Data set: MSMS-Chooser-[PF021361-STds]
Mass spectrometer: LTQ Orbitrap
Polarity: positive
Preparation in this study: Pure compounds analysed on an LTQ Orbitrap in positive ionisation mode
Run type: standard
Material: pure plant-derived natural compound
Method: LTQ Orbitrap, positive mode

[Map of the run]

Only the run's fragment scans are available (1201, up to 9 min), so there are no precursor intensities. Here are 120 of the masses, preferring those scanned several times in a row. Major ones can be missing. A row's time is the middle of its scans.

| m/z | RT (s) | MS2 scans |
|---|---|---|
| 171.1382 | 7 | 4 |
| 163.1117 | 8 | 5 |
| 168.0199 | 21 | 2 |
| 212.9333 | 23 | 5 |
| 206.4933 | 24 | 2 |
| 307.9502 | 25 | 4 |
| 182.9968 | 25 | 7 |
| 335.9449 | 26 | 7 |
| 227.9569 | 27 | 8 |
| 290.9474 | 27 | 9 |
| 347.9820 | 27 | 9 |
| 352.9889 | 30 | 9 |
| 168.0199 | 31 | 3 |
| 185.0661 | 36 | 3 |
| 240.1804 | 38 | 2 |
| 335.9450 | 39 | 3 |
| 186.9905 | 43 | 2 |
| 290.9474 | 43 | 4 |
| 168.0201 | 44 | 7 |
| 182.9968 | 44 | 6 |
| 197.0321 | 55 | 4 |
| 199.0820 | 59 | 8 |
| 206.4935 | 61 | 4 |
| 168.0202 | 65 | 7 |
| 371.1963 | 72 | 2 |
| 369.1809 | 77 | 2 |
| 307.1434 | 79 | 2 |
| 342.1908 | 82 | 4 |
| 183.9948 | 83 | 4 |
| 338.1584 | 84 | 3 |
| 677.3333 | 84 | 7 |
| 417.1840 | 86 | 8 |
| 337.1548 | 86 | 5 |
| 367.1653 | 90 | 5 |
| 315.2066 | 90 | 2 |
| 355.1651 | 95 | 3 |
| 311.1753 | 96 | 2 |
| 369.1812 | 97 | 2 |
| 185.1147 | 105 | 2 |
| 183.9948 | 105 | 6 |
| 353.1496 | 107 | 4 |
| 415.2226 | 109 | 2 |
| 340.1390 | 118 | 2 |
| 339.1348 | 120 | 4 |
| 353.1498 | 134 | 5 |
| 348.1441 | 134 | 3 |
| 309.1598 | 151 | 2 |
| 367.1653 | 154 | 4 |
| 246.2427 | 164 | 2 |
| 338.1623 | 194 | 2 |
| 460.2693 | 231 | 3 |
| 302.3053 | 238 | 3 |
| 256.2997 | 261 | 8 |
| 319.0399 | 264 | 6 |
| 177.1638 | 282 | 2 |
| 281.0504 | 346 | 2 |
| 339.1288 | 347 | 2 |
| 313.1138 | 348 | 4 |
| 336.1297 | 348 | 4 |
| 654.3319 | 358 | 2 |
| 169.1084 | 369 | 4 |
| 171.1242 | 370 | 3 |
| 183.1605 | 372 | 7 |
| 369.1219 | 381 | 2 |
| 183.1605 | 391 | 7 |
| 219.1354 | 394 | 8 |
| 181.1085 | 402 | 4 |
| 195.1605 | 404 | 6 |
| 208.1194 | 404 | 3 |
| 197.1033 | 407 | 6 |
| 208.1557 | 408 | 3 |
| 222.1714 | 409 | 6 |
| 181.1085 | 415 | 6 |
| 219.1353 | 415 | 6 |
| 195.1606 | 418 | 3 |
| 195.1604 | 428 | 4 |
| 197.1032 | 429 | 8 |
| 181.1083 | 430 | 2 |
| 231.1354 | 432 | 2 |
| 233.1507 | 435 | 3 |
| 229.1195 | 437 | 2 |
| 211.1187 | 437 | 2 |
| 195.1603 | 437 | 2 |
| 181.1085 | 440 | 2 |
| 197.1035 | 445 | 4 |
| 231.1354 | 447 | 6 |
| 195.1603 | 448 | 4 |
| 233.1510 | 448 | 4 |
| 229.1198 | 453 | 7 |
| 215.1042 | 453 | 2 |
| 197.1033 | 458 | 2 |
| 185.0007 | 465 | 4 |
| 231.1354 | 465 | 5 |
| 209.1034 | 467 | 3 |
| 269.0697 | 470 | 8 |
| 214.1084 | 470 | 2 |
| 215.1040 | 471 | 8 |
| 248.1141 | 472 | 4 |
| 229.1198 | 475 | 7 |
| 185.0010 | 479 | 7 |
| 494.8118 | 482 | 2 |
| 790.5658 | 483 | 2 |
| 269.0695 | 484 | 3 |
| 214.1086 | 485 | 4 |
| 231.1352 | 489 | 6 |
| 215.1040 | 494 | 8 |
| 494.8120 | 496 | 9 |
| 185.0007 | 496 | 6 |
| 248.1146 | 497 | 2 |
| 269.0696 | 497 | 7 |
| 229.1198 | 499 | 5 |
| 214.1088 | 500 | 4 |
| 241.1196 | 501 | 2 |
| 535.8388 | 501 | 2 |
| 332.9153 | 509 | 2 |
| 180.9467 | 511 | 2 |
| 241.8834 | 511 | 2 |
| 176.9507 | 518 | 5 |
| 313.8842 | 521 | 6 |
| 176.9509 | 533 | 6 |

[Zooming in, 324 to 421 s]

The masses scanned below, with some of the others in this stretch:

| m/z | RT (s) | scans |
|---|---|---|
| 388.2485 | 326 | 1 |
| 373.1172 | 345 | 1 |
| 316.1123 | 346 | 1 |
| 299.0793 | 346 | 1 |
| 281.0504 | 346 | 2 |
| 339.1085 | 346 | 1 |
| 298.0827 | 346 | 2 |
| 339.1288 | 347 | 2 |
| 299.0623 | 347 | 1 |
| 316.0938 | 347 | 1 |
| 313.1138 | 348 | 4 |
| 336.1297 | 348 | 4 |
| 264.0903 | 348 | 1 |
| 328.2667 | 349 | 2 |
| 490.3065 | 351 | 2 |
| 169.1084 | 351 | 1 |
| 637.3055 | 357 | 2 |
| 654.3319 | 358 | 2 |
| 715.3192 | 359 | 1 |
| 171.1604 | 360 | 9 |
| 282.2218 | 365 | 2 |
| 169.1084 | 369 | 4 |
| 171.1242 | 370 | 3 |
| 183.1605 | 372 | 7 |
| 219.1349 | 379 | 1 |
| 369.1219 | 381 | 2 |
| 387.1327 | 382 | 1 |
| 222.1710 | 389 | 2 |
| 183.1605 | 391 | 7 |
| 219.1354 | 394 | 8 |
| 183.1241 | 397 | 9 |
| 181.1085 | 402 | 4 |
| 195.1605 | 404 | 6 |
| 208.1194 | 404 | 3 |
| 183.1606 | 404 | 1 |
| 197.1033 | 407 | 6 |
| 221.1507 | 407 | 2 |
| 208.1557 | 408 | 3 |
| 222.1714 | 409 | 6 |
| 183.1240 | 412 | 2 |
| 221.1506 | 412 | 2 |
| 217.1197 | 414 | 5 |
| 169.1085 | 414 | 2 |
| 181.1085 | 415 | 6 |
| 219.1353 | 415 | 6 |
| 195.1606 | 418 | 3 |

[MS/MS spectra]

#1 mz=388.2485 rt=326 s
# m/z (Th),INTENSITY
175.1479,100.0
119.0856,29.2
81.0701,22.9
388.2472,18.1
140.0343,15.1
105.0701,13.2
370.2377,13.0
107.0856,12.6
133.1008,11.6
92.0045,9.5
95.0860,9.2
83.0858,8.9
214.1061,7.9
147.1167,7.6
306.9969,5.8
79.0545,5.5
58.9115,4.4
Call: C23H34NO4+; most likely C23H33NO4 as [M+H]+. No structure assigned.
Assigned peaks: 388.2472 C23H34NO4+ precursor; 370.2377 C23H32NO3+ (H2O lost); 214.1061 C10H16NO4+; 175.1479 C13H19+; 147.1167 C11H15+; 140.0343 C6H6NO3+; 133.1008 C10H13+; 119.0856 C9H11+; 107.0856 C8H11+; 105.0701 C8H9+; 95.0860 C7H11+; 83.0858 C6H11+; 81.0701 C6H9+; 79.0545 C6H7+
Possible structures for C23H33NO4 [M+H]+ (probability): 23% Cissetin, CC=CC1C=CC2CC(C)CCC2C1(C)C(O)=C1C(=O)C(C(C)O)N(C)C1=O; 7% 6'-epi-paecilosetin A, CC=CC1C=CC2CC(C)CCC2C1(C)C(O)=C1C(=O)NC(C)(C(C)O)C1=O; 6% CJ-21, CC=CC1C(C)=CC2CC(C)CCC2C1(C)C(O)=C1C(=O)C(CO)N(C)C1=O; 6% CC=CC1C(C)=CC2CCC(C)CC2C1(C)C(O)=C1C(=O)C(CO)N(C)C1=O; 58% none of these

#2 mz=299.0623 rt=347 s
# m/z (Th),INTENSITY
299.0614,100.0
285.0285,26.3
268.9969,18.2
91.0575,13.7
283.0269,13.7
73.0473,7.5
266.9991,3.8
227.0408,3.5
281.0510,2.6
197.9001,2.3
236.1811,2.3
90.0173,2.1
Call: Likely metal adduct ion.

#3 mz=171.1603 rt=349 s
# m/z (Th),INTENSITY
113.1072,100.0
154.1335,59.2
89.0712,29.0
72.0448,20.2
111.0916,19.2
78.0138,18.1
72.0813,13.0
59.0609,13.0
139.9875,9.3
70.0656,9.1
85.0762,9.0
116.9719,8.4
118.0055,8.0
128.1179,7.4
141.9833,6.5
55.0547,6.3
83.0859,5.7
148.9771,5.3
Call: C8H19N4+; most likely C8H18N4 as [M+H]+. No structure assigned.
Assigned peaks: 154.1335 C8H16N3+ (NH3 lost); 128.1179 C6H14N3+ (C2H5N lost); 113.1072 C6H13N2+ (C2H6N2 lost); 111.0916 C6H11N2+ (C2H8N2 lost); 85.0762 C4H9N2+ (C4H10N2 lost); 83.0859 C6H11+ (C2H8N4 lost); 72.0813 C4H10N+ (C4H9N3 lost); 70.0656 C4H8N+; 59.0609 C2H7N2+; 55.0547 C4H7+

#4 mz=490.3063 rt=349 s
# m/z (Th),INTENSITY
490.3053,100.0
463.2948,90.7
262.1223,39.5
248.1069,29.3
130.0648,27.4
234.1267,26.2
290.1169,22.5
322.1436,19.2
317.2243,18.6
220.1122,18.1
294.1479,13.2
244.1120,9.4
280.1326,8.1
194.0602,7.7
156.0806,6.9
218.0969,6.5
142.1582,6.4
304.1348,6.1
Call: Formula candidates: C30H40N3O3+, score 0.09. Precursor loses HCN to 463.2948. Fragments with one fitting formula: 142.1582 C9H20N+.

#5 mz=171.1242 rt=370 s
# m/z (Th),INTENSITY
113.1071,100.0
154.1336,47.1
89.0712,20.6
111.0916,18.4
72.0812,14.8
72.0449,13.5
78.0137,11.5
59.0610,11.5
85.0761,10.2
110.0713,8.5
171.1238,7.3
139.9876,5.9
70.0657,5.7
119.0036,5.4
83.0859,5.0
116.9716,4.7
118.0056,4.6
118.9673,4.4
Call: C7H15N4O+; most likely C7H14N4O as [M+H]+. No structure assigned.
Assigned peaks: 171.1238 C7H15N4O+ precursor; 113.1071 C6H13N2+ (CH2N2O lost); 111.0916 C6H11N2+ (CH4N2O lost); 110.0713 C5H8N3+ (C2H7NO lost); 89.0712 C3H9N2O+ (C4H6N2 lost); 85.0761 C4H9N2+ (C3H6N2O lost); 72.0812 C4H10N+ (C3H5N3O lost); 72.0449 C3H6NO+ (C4H9N3 lost); 70.0657 C4H8N+; 59.0610 C2H7N2+

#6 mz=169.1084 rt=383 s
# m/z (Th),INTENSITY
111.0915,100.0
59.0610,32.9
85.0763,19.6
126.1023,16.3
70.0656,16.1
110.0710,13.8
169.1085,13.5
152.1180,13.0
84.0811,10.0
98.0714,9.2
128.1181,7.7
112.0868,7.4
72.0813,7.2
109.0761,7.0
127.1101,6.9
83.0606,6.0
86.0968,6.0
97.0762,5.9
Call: The ion is C7H13N4O+.
Assigned peaks: 169.1085 C7H13N4O+ precursor; 126.1023 C6H12N3+ (HNCO lost); 112.0868 C5H10N3+ (C2H3NO lost); 111.0915 C6H11N2+ (CH2N2O lost); 110.0710 C5H8N3+ (C2H5NO lost); 109.0761 C6H9N2+ (CH4N2O lost); 98.0714 C4H8N3+ (C3H5NO lost); 97.0762 C5H9N2+ (C2H4N2O lost); 86.0968 C5H12N+ (C2HN3O lost); 85.0763 C4H9N2+ (C3H4N2O lost); 84.0811 C5H10N+ (C2H3N3O lost); 83.0606 C4H7N2+ (C3H6N2O lost); 72.0813 C4H10N+ (C3H3N3O lost); 70.0656 C4H8N+ (C3H5N3O lost); 59.0610 C2H7N2+

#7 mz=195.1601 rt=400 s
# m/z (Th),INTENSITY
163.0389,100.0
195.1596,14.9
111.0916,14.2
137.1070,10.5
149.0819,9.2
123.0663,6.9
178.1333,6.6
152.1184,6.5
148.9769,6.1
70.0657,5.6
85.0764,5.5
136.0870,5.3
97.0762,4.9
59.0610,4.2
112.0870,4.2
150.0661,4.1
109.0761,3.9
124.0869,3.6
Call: Best ion formula, uncertain: C10H19N4+. Much of the strong signal is not assigned to this ion.

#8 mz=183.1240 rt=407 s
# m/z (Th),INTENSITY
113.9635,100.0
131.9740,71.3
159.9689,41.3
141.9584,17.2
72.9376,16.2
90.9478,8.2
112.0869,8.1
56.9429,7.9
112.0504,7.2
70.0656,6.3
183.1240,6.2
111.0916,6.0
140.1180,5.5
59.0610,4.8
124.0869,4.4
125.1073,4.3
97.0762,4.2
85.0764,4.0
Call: C8H15N4O+; most likely C8H14N4O as [M+H]+. No structure assigned. Much of the strong signal is not assigned to this ion.

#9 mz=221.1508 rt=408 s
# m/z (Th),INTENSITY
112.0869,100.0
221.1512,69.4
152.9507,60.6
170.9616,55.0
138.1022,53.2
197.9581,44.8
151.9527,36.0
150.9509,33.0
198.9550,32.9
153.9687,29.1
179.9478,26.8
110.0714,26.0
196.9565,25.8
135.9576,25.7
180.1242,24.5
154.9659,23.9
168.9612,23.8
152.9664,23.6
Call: Best ion formula, uncertain: C10H17N6+. A better scan would help confirm this. Much of the strong signal is not assigned to this ion.

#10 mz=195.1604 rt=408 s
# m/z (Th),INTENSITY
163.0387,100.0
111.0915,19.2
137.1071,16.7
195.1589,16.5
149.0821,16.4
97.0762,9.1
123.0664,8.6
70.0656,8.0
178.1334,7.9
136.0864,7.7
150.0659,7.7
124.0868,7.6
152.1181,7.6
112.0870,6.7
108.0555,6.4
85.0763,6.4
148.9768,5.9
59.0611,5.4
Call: Best ion formula, uncertain: C10H19N4+. Much of the strong signal is not assigned to this ion.

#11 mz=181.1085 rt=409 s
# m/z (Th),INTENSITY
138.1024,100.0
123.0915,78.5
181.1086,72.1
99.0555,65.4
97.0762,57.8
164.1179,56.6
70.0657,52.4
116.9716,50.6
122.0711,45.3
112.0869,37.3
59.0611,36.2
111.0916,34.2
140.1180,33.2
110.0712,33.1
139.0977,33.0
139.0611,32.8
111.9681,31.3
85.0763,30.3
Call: C8H13N4O+; most likely C8H12N4O as [M+H]+. No structure assigned.
Assigned peaks: 181.1086 C8H13N4O+ precursor; 139.0977 C6H11N4+ (C2H2O lost); 139.0611 C5H7N4O+ (C3H6 lost); 138.1024 C7H12N3+ (HNCO lost); 123.0915 C7H11N2+ (CH2N2O lost); 122.0711 C6H8N3+ (C2H5NO lost); 112.0869 C5H10N3+ (C3H3NO lost); 111.0916 C6H11N2+ (C2H2N2O lost); 110.0712 C5H8N3+ (C3H5NO lost); 99.0555 C4H7N2O+ (C4H6N2 lost); 97.0762 C5H9N2+ (C3H4N2O lost); 85.0763 C4H9N2+ (C4H4N2O lost); 70.0657 C4H8N+; 59.0611 C2H7N2+

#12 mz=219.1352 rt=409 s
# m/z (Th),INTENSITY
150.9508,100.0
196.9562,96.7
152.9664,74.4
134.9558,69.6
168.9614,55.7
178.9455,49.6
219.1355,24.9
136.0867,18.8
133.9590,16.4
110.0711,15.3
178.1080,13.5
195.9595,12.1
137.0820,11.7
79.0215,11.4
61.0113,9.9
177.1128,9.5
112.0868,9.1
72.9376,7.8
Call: Best ion formula, uncertain: C10H15N6+. This spectrum alone may not be enough to confirm it. Much of the strong signal is not assigned to this ion.

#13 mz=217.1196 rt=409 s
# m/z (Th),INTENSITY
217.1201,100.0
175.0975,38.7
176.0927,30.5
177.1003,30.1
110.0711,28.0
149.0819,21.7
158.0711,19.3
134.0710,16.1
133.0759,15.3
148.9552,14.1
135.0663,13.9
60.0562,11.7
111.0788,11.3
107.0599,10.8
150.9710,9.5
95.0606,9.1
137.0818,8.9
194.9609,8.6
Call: Best ion formula, uncertain: C10H13N6+.
Assigned peaks: 217.1201 C10H13N6+ precursor; 176.0927 C8H10N5+ (C2H3N lost); 175.0975 C9H11N4+ (CH2N2 lost); 158.0711 C9H8N3+ (CH5N3 lost); 149.0819 C7H9N4+ (C3H4N2 lost); 137.0818 C6H9N4+ (C4H4N2 lost); 135.0663 C6H7N4+ (C4H6N2 lost); 134.0710 C7H8N3+ (C3H5N3 lost); 133.0759 C8H9N2+ (C2H4N4 lost); 110.0711 C5H8N3+; 107.0599 C6H7N2+; 95.0606 C5H7N2+

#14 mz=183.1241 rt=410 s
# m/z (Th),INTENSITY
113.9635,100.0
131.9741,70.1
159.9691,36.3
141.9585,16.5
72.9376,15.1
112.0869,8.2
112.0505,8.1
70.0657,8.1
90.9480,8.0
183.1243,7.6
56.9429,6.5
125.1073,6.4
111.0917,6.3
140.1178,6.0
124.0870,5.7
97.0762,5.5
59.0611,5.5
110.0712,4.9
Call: C8H15N4O+; most likely C8H14N4O as [M+H]+. No structure assigned. Much of the strong signal is not assigned to this ion.

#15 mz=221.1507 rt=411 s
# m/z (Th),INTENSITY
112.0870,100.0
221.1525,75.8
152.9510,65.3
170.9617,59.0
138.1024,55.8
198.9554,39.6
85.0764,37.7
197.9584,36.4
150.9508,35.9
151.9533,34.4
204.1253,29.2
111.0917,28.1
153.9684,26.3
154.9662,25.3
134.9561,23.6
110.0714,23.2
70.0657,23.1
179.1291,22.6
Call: Best ion formula, uncertain: C10H17N6+.

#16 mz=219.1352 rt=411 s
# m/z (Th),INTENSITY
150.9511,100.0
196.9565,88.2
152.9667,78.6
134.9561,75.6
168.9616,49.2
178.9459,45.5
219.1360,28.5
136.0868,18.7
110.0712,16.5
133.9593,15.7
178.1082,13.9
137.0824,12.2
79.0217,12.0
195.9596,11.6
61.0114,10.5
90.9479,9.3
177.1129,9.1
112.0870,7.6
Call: Best ion formula, uncertain: C10H15N6+. A better scan would help confirm this. Much of the strong signal is not assigned to this ion.

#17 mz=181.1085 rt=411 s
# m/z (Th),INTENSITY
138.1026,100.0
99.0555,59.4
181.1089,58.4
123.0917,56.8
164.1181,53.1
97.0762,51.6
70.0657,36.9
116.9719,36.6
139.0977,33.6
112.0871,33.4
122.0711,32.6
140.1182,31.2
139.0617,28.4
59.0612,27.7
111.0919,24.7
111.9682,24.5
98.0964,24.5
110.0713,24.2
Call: C8H13N4O+; most likely C8H12N4O as [M+H]+. No structure assigned.
Assigned peaks: 181.1089 C8H13N4O+ precursor; 139.0977 C6H11N4+ (C2H2O lost); 139.0617 C5H7N4O+ (C3H6 lost); 138.1026 C7H12N3+ (HNCO lost); 123.0917 C7H11N2+ (CH2N2O lost); 122.0711 C6H8N3+ (C2H5NO lost); 112.0871 C5H10N3+ (C3H3NO lost); 111.0919 C6H11N2+ (C2H2N2O lost); 110.0713 C5H8N3+ (C3H5NO lost); 99.0555 C4H7N2O+ (C4H6N2 lost); 98.0964 C6H12N+ (C2HN3O lost); 97.0762 C5H9N2+ (C3H4N2O lost); 70.0657 C4H8N+; 59.0612 C2H7N2+

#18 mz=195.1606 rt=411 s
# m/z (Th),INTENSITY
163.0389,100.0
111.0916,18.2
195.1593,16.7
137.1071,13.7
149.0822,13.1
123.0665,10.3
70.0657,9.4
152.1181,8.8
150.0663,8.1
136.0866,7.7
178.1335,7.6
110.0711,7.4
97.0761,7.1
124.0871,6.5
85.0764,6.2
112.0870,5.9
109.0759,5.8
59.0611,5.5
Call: Best ion formula, uncertain: C10H19N4+. Much of the strong signal is not assigned to this ion.

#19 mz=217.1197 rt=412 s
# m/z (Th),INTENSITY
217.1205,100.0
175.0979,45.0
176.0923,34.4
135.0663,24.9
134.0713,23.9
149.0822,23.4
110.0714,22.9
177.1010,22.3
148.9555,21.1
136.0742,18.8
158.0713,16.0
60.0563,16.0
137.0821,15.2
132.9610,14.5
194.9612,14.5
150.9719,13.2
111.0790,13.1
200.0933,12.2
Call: Best ion formula, uncertain: C10H13N6+.
Assigned peaks: 217.1205 C10H13N6+ precursor; 200.0933 C10H10N5+ (NH3 lost); 176.0923 C8H10N5+ (C2H3N lost); 175.0979 C9H11N4+ (CH2N2 lost); 158.0713 C9H8N3+ (CH5N3 lost); 149.0822 C7H9N4+ (C3H4N2 lost); 137.0821 C6H9N4+ (C4H4N2 lost); 135.0663 C6H7N4+ (C4H6N2 lost); 134.0713 C7H8N3+ (C3H5N3 lost); 110.0714 C5H8N3+

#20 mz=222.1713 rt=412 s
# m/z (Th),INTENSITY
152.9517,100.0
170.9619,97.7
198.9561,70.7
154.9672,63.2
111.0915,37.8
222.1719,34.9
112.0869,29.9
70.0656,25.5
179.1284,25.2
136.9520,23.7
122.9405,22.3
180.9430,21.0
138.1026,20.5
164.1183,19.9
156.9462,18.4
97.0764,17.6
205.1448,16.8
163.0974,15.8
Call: C11H20N5+; most likely C11H19N5 as [M+H]+. No structure assigned. Much of the strong signal is not assigned to this ion.

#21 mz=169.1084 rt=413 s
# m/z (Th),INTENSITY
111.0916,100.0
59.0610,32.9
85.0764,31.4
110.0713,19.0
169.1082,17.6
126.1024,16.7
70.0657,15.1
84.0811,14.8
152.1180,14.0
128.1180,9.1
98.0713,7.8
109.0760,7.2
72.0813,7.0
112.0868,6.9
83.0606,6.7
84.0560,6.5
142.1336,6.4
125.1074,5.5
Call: The ion is C7H13N4O+.
Assigned peaks: 169.1082 C7H13N4O+ precursor; 126.1024 C6H12N3+ (HNCO lost); 112.0868 C5H10N3+ (C2H3NO lost); 111.0916 C6H11N2+ (CH2N2O lost); 110.0713 C5H8N3+ (C2H5NO lost); 109.0760 C6H9N2+ (CH4N2O lost); 98.0713 C4H8N3+ (C3H5NO lost); 85.0764 C4H9N2+ (C3H4N2O lost); 84.0811 C5H10N+ (C2H3N3O lost); 84.0560 C3H6N3+ (C4H7NO lost); 83.0606 C4H7N2+ (C3H6N2O lost); 72.0813 C4H10N+ (C3H3N3O lost); 70.0657 C4H8N+ (C3H5N3O lost); 59.0610 C2H7N2+

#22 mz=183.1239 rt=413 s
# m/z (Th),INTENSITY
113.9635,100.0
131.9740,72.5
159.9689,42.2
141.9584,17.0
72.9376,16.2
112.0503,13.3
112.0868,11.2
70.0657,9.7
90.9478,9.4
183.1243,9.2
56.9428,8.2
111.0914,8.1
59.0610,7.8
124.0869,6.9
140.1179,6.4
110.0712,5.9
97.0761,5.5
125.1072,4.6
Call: C8H15N4O+; most likely C8H14N4O as [M+H]+. No structure assigned. Much of the strong signal is not assigned to this ion.

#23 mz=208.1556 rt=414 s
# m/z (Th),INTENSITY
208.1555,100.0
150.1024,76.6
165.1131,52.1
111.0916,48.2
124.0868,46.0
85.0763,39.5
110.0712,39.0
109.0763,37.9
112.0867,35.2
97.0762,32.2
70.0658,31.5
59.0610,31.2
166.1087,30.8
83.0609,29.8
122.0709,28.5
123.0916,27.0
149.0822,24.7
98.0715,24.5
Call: The ion is C10H18N5+.
Assigned peaks: 208.1555 C10H18N5+ precursor; 166.1087 C7H12N5+ (C3H6 lost); 165.1131 C8H13N4+ (C2H5N lost); 150.1024 C8H12N3+ (C2H6N2 lost); 149.0822 C7H9N4+ (C3H9N lost); 124.0868 C6H10N3+ (C4H8N2 lost); 123.0916 C7H11N2+ (C3H7N3 lost); 122.0709 C6H8N3+ (C4H10N2 lost); 112.0867 C5H10N3+ (C5H8N2 lost); 111.0916 C6H11N2+ (C4H7N3 lost); 110.0712 C5H8N3+ (C5H10N2 lost); 109.0763 C6H9N2+ (C4H9N3 lost); 98.0715 C4H8N3+; 97.0762 C5H9N2+; 85.0763 C4H9N2+; 83.0609 C4H7N2+; 70.0658 C4H8N+; 59.0610 C2H7N2+

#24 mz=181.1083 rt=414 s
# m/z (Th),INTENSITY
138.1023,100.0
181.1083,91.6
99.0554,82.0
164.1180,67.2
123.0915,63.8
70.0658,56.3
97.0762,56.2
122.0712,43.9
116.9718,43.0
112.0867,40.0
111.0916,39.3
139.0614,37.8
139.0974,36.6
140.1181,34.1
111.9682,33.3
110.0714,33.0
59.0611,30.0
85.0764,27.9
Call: C8H13N4O+; most likely C8H12N4O as [M+H]+. No structure assigned.
Assigned peaks: 181.1083 C8H13N4O+ precursor; 139.0974 C6H11N4+ (C2H2O lost); 139.0614 C5H7N4O+ (C3H6 lost); 138.1023 C7H12N3+ (HNCO lost); 123.0915 C7H11N2+ (CH2N2O lost); 122.0712 C6H8N3+ (C2H5NO lost); 112.0867 C5H10N3+ (C3H3NO lost); 111.0916 C6H11N2+ (C2H2N2O lost); 110.0714 C5H8N3+ (C3H5NO lost); 99.0554 C4H7N2O+ (C4H6N2 lost); 97.0762 C5H9N2+ (C3H4N2O lost); 85.0764 C4H9N2+ (C4H4N2O lost); 70.0658 C4H8N+; 59.0611 C2H7N2+

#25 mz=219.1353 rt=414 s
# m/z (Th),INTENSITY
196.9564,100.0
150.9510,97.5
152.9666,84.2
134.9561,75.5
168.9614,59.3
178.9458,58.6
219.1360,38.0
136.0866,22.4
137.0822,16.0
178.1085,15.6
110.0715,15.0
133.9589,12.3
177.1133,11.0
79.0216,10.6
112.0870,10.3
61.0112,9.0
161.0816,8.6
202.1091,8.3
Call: Best ion formula, uncertain: C10H15N6+. A better scan would help confirm this. Much of the strong signal is not assigned to this ion.

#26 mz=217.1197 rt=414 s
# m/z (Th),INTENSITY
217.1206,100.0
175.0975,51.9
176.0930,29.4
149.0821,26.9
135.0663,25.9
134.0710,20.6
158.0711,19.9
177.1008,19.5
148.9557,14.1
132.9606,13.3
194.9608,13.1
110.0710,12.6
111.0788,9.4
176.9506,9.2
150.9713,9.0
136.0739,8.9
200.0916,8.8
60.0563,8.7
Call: Best ion formula, uncertain: C10H13N6+.
Assigned peaks: 217.1206 C10H13N6+ precursor; 200.0916 C10H10N5+ (NH3 lost); 176.0930 C8H10N5+ (C2H3N lost); 175.0975 C9H11N4+ (CH2N2 lost); 158.0711 C9H8N3+ (CH5N3 lost); 149.0821 C7H9N4+ (C3H4N2 lost); 135.0663 C6H7N4+ (C4H6N2 lost); 134.0710 C7H8N3+ (C3H5N3 lost); 110.0710 C5H8N3+

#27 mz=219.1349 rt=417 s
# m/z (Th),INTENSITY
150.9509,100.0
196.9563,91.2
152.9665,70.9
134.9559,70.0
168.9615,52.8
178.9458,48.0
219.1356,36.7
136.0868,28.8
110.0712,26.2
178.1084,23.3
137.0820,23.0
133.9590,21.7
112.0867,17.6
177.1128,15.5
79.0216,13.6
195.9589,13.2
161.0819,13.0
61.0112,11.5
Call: Best ion formula, uncertain: C10H15N6+. A better scan would help confirm this. Much of the strong signal is not assigned to this ion.

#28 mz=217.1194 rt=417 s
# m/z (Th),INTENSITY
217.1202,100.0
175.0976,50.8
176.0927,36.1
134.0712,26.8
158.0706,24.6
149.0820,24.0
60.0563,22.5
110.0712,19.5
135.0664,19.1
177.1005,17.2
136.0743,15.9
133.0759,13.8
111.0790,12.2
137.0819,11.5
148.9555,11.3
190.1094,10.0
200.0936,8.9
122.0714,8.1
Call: Best ion formula, uncertain: C10H13N6+.
Assigned peaks: 217.1202 C10H13N6+ precursor; 200.0936 C10H10N5+ (NH3 lost); 190.1094 C9H12N5+ (HCN lost); 176.0927 C8H10N5+ (C2H3N lost); 175.0976 C9H11N4+ (CH2N2 lost); 158.0706 C9H8N3+ (CH5N3 lost); 149.0820 C7H9N4+ (C3H4N2 lost); 137.0819 C6H9N4+ (C4H4N2 lost); 135.0664 C6H7N4+ (C4H6N2 lost); 134.0712 C7H8N3+ (C3H5N3 lost); 133.0759 C8H9N2+ (C2H4N4 lost); 122.0714 C6H8N3+ (C4H5N3 lost); 110.0712 C5H8N3+

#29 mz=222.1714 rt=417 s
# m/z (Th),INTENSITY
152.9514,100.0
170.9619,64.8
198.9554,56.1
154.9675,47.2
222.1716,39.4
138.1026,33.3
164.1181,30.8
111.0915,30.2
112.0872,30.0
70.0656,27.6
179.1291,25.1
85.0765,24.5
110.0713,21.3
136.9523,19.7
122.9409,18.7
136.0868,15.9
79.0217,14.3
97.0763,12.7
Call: C11H20N5+; most likely C11H19N5 as [M+H]+. No structure assigned.

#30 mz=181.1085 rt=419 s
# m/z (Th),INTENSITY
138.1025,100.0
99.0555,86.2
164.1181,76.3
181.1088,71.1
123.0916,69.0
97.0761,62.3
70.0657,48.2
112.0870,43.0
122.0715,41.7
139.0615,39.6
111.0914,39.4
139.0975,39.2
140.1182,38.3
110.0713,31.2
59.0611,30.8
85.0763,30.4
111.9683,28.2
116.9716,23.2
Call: C8H13N4O+; most likely C8H12N4O as [M+H]+. No structure assigned.
Assigned peaks: 181.1088 C8H13N4O+ precursor; 139.0975 C6H11N4+ (C2H2O lost); 139.0615 C5H7N4O+ (C3H6 lost); 138.1025 C7H12N3+ (HNCO lost); 123.0916 C7H11N2+ (CH2N2O lost); 122.0715 C6H8N3+ (C2H5NO lost); 112.0870 C5H10N3+ (C3H3NO lost); 111.0914 C6H11N2+ (C2H2N2O lost); 110.0713 C5H8N3+ (C3H5NO lost); 99.0555 C4H7N2O+ (C4H6N2 lost); 97.0761 C5H9N2+ (C3H4N2O lost); 85.0763 C4H9N2+ (C4H4N2O lost); 70.0657 C4H8N+; 59.0611 C2H7N2+

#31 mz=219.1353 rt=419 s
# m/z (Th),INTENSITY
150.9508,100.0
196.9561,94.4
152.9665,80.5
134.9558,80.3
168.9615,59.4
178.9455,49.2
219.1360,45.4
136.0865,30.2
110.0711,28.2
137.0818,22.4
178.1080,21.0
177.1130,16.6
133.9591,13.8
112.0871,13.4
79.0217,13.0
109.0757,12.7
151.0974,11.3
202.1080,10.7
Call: Best ion formula, uncertain: C10H15N6+. A better scan would help confirm this. Much of the strong signal is not assigned to this ion.

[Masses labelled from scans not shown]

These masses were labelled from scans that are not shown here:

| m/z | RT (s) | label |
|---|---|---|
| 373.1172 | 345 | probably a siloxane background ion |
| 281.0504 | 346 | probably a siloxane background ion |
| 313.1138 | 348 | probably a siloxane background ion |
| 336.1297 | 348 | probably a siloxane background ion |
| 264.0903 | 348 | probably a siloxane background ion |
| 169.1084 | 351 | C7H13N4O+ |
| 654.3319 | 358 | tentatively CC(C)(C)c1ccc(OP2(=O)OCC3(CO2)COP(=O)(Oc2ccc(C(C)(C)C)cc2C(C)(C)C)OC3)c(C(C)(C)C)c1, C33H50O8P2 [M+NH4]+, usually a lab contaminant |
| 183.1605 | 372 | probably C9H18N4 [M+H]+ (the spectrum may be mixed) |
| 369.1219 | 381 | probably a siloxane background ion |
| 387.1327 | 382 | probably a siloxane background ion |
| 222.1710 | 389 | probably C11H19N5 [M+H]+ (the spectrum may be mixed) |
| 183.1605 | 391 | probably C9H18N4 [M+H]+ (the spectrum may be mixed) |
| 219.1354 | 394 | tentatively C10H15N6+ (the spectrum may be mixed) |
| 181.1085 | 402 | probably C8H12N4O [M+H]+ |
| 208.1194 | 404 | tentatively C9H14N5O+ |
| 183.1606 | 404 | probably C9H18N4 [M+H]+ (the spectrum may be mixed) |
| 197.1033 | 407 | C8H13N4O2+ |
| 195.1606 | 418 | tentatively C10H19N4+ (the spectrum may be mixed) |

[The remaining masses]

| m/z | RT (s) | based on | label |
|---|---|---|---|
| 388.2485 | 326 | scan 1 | probably C23H33NO4 [M+H]+ |
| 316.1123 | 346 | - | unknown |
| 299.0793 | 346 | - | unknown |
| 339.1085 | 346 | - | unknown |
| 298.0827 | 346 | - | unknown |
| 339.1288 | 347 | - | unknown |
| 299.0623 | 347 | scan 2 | probably a metal adduct ion |
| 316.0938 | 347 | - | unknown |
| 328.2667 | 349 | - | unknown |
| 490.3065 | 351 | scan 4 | unknown |
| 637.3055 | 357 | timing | probably [M+H]+ of the molecule that gives 654.3319 (C33H50O8P2), usually a lab contaminant |
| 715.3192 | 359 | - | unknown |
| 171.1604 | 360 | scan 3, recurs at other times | probably C8H18N4 [M+H]+ (perhaps background, or a peak's tail) |
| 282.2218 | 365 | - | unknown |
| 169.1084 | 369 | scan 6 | C7H13N4O+ |
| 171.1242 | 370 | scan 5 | probably C7H14N4O [M+H]+ |
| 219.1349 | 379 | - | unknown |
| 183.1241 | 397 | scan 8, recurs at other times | probably C8H14N4O [M+H]+ (the spectrum may be mixed) (perhaps background, or a peak's tail) |
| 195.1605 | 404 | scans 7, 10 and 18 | tentatively C10H19N4+ (the spectrum may be mixed) |
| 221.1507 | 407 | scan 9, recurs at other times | tentatively C10H17N6+ (the spectrum may be mixed) (perhaps background, or a peak's tail) |
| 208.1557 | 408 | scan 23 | C10H18N5+ |
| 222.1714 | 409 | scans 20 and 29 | probably C11H19N5 [M+H]+ (the spectrum may be mixed) |
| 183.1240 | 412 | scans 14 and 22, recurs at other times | probably C8H14N4O [M+H]+ (the spectrum may be mixed) (perhaps background, or a peak's tail) |
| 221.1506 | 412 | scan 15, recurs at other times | tentatively C10H17N6+ (perhaps background, or a peak's tail) |
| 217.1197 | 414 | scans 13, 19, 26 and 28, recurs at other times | tentatively C10H13N6+ (perhaps background, or a peak's tail) |
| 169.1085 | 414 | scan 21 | C7H13N4O+ |
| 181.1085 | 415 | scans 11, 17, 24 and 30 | probably C8H12N4O [M+H]+ |
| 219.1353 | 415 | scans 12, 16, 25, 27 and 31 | tentatively C10H15N6+ (the spectrum may be mixed) |

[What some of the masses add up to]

- At 358 s, 2 masses probably come from one molecule, tentatively CC(C)(C)c1ccc(OP2(=O)OCC3(CO2)COP(=O)(Oc2ccc(C(C)(C)C)cc2C(C)(C)C)OC3)c(C(C)(C)C)c1 (C33H50O8P2), usually a lab contaminant: 654.3319 [M+NH4]+ and 637.3055 [M+H]+.